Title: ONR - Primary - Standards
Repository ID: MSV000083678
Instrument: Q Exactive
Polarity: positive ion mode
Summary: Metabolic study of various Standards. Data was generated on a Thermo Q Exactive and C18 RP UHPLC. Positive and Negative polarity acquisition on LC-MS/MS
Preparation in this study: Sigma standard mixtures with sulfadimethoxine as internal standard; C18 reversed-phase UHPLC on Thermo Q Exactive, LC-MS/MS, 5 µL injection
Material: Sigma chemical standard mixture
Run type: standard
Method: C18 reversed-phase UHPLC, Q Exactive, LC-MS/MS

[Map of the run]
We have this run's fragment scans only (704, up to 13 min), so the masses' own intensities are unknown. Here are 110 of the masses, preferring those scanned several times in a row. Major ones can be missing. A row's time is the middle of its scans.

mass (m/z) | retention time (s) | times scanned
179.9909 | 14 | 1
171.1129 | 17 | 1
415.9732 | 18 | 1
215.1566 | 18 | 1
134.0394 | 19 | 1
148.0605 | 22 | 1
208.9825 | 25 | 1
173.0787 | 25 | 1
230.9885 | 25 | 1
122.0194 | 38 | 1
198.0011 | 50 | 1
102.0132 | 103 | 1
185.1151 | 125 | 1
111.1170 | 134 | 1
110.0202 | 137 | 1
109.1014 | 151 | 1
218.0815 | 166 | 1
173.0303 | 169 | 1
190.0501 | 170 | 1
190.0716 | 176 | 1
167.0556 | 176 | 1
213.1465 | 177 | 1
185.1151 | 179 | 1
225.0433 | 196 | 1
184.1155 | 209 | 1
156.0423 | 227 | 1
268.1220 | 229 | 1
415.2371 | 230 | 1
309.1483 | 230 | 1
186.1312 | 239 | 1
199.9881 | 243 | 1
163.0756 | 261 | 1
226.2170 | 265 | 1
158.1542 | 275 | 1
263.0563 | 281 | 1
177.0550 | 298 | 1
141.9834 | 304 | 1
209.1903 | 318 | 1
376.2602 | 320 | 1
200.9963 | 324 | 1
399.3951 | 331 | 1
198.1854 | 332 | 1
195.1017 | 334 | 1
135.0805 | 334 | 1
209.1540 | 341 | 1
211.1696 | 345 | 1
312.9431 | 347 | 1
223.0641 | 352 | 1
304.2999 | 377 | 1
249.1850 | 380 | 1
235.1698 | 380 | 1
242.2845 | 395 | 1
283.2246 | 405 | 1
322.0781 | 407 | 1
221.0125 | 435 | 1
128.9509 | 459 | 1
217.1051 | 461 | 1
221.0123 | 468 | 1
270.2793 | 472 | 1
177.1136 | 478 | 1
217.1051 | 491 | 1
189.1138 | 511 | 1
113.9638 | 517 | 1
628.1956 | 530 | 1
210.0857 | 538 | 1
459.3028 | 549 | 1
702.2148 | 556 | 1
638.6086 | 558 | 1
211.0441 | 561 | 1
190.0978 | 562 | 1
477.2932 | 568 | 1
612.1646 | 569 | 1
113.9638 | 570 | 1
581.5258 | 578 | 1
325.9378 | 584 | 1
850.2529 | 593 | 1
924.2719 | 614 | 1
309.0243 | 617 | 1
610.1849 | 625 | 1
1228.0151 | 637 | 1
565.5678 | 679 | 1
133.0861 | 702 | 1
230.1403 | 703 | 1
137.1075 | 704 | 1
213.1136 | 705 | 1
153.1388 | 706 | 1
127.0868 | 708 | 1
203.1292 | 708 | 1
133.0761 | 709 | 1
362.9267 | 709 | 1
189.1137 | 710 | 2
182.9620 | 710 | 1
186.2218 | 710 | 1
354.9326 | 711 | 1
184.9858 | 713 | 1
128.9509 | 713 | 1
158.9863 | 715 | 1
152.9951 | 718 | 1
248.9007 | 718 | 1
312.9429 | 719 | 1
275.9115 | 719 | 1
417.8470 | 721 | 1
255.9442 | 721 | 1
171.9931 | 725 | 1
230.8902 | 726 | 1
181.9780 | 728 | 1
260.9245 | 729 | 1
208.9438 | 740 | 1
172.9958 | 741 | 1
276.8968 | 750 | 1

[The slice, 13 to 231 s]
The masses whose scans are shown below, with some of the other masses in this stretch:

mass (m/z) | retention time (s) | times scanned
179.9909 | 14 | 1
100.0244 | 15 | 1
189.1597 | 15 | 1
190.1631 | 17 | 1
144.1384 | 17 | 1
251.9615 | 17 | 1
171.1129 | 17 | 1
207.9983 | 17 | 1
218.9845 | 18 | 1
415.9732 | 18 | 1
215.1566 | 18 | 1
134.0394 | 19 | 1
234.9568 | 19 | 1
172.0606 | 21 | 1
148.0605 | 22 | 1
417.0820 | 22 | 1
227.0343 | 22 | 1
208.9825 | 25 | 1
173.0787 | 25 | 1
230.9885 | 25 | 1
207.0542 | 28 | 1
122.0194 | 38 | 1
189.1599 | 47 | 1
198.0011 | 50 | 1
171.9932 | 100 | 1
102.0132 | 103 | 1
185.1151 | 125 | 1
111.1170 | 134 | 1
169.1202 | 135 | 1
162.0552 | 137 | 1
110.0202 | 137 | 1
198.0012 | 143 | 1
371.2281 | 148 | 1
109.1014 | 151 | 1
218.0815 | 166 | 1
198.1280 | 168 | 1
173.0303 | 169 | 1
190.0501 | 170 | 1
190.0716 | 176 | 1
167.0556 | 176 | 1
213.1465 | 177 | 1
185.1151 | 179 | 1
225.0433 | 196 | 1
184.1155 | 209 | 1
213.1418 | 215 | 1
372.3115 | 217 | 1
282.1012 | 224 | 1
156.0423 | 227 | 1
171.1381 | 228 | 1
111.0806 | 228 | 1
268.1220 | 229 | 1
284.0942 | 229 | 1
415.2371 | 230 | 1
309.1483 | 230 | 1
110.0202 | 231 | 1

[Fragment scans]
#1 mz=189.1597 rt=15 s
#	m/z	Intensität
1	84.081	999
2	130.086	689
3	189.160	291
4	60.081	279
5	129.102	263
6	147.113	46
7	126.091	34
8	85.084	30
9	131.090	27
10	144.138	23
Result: The ion is C9H21N2O2+. (p = 1.00). Class: Carboxylic acids and derivatives.
Peaks:
60.081: C3H10N+
84.081: C5H10N+
129.102: C6H13N2O+
130.086: C6H12NO2+
147.113: C6H15N2O2+
189.160: precursor

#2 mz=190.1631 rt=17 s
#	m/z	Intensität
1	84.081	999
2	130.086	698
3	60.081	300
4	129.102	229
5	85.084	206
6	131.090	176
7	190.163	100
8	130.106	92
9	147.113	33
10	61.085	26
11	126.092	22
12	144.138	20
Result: The ion is C9H21N2O2+. (p = 0.98) Class: Carboxylic acids and derivatives. The selected precursor is its M+1 isotope peak.

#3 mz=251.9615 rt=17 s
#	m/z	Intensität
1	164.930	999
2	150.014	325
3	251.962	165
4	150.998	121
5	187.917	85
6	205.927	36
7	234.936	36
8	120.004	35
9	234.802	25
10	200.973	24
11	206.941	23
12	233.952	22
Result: Reads as inorganic or metal-containing ion. (p = 0.65)

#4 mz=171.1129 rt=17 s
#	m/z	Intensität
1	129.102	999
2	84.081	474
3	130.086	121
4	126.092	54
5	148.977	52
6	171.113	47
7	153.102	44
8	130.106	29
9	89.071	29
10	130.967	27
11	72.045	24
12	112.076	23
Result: Likely formula C8H14N2O2 ([M+H]+, ion C8H15N2O2+). (p = 0.93). Class: Carboxylic acids and derivatives.
Ranked candidates:
N-(2-oxoazepan-3-yl)acetamide, CC(=O)NC1CCCCNC1=O as [M+H]+, p=0.35
N-[(3R)-1-methyl-2-oxopiperidin-3-yl]acetamide, CC(=O)NC1CCCN(C)C1=O as [M+H]+, p=0.13
N-alpha-acetyllysine, CC(=O)NC(CCCCN)C(=O)O as [M+H-H2O]+, p=0.07
not listed, p=0.45
Peaks:
84.081: C5H10N+
126.092: C7H12NO+
129.102: C6H13N2O+
130.086: C6H12NO2+
153.102: C8H13N2O+
171.113: precursor

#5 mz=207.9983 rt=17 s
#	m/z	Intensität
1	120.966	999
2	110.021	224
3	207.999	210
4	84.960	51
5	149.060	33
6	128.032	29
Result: [M+Na]+ of C3H8NO6P; best candidate, uncertain: O-phosphoserine, NC(COP(=O)(O)O)C(=O)O. (p = 0.61). Class: Carboxylic acids and derivatives.
Ranked candidates for C3H8NO6P [M+Na]+:
O-phosphoserine, NC(COP(=O)(O)O)C(=O)O, p=0.61
not listed, p=0.39
Peaks:
110.021: C3H5NNaO2+
120.966: H3NaO4P+
207.999: precursor

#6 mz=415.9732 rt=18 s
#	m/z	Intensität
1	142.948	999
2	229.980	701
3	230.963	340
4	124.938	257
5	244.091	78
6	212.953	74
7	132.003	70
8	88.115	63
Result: Reads as inorganic or metal-containing ion. (p = 0.65)

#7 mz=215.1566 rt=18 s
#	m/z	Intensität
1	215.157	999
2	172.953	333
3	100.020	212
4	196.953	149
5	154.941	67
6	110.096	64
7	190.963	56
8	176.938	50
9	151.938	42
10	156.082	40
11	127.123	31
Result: Losses from the precursor: C3H9N to 156.082.

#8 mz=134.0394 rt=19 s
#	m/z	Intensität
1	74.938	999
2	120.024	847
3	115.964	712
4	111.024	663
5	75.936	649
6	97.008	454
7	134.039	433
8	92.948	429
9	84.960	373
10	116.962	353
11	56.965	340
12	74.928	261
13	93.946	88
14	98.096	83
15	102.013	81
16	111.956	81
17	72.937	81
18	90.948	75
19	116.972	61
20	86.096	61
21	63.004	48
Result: No confident match or formula.

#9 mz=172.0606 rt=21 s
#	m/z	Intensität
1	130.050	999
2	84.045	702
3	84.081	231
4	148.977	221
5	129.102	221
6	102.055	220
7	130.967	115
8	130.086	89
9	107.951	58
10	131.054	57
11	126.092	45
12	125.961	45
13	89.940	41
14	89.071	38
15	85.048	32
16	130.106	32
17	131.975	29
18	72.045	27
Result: [M+H-H2O]+ of C7H11NO5; best candidate, uncertain: N-acetyl-dl-glutamic acid, CC(=O)NC(CCC(=O)O)C(=O)O. (p = 0.64). Class: Carboxylic acids and derivatives.
Ranked candidates for C7H11NO5 [M+H-H2O]+:
N-acetyl-dl-glutamic acid, CC(=O)NC(CCC(=O)O)C(=O)O, p=0.64
not listed, p=0.36
Peaks:
84.045: C4H6NO+
84.081: C5H10N+
102.055: C4H8NO2+
130.050: C5H8NO3+

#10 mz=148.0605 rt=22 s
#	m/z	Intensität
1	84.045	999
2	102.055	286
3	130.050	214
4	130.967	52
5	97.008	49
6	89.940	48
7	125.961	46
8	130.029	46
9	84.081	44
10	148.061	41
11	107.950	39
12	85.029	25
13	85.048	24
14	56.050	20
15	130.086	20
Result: [M+H]+, C5H9NO4, NC(CCC(=O)O)C(=O)O, glutamic acid [level 2]. (Organic acids and derivatives / Carboxylic acids and derivatives).
Peaks:
56.050: C3H6N+
84.045: C4H6NO+
85.029: C4H5O2+
102.055: C4H8NO2+
130.050: C5H8NO3+
148.061: precursor

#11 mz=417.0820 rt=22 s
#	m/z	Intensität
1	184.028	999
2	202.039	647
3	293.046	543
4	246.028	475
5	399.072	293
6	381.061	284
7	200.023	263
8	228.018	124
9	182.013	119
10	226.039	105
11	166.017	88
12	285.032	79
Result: Losses from the precursor: H2O to 399.072, 2 H2O to 381.061.

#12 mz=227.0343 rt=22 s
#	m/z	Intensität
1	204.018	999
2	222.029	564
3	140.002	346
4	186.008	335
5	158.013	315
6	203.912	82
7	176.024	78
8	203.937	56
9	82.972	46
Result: Reads as metal adduct ion. (p = 0.84)

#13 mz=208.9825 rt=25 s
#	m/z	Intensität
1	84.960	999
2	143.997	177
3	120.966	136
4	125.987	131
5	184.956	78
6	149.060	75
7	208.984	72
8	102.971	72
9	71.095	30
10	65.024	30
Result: Best ion formula, uncertain: C3H7NaO7P+. Much of the strong signal is not assigned to this ion.

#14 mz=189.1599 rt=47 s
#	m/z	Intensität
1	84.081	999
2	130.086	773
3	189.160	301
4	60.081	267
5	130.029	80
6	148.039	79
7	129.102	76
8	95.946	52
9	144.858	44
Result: The ion is C9H21N2O2+. (p = 1.00). Class: Carboxylic acids and derivatives.
Peaks:
60.081: C3H10N+
84.081: C5H10N+
129.102: C6H13N2O+
130.086: C6H12NO2+
189.160: precursor

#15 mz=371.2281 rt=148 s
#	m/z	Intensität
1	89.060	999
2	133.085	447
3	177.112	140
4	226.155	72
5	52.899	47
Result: Best structure, with high confidence: Octaethylene glycol, OCCOCCOCCOCCOCCOCCOCCOCCO (C16H34O9, [M+H]+). (p = 0.91). Class: Organooxygen compounds.
Ranked candidates for C16H34O9 [M+H]+:
Octaethylene glycol, OCCOCCOCCOCCOCCOCCOCCOCCO, p=0.91
not listed, p=0.09
Peaks:
89.060: C4H9O2+ (*CCOCCO)
133.085: C6H13O3+ (*CCOCCOCCO)
177.112: C8H17O4+ (*CCOCCOCCOCCO)

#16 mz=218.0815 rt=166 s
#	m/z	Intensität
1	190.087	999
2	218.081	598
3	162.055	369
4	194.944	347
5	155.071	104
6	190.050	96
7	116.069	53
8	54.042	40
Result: The ion is C12H12NO3+. (p = 0.99).
Peaks:
162.055: C9H8NO2+
190.050: C10H8NO3+
190.087: C11H12NO2+
218.081: precursor

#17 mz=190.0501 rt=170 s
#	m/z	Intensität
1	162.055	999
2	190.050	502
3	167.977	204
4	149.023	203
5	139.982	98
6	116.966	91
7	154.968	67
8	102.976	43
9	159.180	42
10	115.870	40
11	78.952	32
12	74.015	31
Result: Likely Kynurenic acid, O=C(O)c1cc(=O)c2ccccc2[nH]1 or a close isomer (C10H7NO3, [M+H]+). (p = 0.75). Class: Quinolines and derivatives.
Ranked candidates for C10H7NO3 [M+H]+:
Kynurenic acid, O=C(O)c1cc(=O)c2ccccc2[nH]1, p=0.37
not listed, p=0.63
Peaks:
149.023: C8H5O3+
162.055: C9H8NO2+
190.050: precursor

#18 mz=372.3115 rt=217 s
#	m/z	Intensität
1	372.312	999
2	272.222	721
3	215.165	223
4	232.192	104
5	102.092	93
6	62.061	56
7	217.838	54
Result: The ion is C21H42NO4+. (p = 0.99).
Peaks:
62.061: C2H8NO+
102.092: C5H12NO+
215.165: C12H23O3+
232.192: C12H26NO3+
272.222: C15H30NO3+
372.312: precursor

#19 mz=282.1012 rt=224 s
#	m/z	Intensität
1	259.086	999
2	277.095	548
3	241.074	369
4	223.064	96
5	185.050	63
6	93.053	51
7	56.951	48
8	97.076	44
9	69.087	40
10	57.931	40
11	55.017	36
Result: Reads as metal adduct ion. (p = 0.75)

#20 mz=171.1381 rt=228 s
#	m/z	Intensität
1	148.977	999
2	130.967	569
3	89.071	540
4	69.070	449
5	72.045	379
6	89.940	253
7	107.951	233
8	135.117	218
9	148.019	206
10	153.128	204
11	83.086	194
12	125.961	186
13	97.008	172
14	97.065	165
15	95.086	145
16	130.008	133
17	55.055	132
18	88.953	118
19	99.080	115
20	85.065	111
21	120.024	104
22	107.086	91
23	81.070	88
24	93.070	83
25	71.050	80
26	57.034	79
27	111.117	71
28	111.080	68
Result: The ion is C10H19O2+. Much of the strong signal is not assigned to this ion.

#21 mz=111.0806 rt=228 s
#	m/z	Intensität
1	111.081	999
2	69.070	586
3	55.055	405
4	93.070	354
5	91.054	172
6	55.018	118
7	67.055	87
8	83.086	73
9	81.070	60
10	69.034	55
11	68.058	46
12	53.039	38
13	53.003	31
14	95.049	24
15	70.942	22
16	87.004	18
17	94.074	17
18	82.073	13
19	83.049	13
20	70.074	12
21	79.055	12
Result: The ion is C7H11O+. (p = 1.00).
Peaks:
53.003: C3HO+
53.039: C4H5+
55.018: C3H3O+
55.055: C4H7+
67.055: C5H7+
69.034: C4H5O+
69.070: C5H9+
81.070: C6H9+
83.086: C6H11+
93.070: C7H9+
95.049: C6H7O+
111.081: precursor

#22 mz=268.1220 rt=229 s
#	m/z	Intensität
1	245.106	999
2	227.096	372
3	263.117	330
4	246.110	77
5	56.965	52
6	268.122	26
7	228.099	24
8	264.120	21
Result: Reads as metal adduct ion. (p = 0.55)

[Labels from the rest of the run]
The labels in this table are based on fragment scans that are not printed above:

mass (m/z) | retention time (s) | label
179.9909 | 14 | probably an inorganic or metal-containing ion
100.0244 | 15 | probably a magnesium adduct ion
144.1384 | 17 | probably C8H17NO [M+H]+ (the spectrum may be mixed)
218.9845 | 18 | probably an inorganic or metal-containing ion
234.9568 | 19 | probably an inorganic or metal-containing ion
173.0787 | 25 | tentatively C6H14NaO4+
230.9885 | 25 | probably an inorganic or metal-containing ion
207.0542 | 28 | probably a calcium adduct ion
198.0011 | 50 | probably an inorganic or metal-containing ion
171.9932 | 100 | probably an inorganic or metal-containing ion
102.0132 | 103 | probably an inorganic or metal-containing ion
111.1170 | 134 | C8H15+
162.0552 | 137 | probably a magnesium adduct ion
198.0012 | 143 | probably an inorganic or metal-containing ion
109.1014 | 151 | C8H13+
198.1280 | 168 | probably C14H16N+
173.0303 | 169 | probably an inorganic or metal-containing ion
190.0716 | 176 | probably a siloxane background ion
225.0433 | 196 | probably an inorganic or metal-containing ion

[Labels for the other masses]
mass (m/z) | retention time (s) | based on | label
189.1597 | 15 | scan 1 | C9H21N2O2+
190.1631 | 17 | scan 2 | perhaps an isotope peak of C9H21N2O2+
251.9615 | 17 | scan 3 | probably an inorganic or metal-containing ion
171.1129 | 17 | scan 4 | probably C8H14N2O2 [M+H]+
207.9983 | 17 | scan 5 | tentatively O-phosphoserine, C3H8NO6P [M+Na]+
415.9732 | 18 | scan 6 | probably an inorganic or metal-containing ion
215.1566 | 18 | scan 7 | unknown
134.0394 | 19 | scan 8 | unknown
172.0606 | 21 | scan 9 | tentatively N-acetyl-dl-glutamic acid, C7H11NO5 [M+H-H2O]+
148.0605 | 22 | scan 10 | putatively glutamic acid, C5H9NO4 [M+H]+
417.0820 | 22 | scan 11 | unknown
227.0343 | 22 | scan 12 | probably a metal adduct ion
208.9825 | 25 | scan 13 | tentatively C3H7NaO7P+ (the spectrum may be mixed)
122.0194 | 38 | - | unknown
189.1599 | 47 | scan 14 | C9H21N2O2+
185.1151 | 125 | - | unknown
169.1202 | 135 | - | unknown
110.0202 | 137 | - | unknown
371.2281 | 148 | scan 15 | Octaethylene glycol, C16H34O9 [M+H]+, usually a lab contaminant
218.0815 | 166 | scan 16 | C12H12NO3+
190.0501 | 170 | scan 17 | likely Kynurenic acid or an isomer, C10H7NO3 [M+H]+
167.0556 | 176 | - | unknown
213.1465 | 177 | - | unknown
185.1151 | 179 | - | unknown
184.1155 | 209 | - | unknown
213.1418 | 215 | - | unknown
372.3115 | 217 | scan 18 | C21H42NO4+
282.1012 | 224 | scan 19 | probably a metal adduct ion
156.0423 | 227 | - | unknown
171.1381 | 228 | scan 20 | probably C10H19O2+ (the spectrum may be mixed)
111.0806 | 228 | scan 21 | C7H11O+
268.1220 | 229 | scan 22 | probably a metal adduct ion
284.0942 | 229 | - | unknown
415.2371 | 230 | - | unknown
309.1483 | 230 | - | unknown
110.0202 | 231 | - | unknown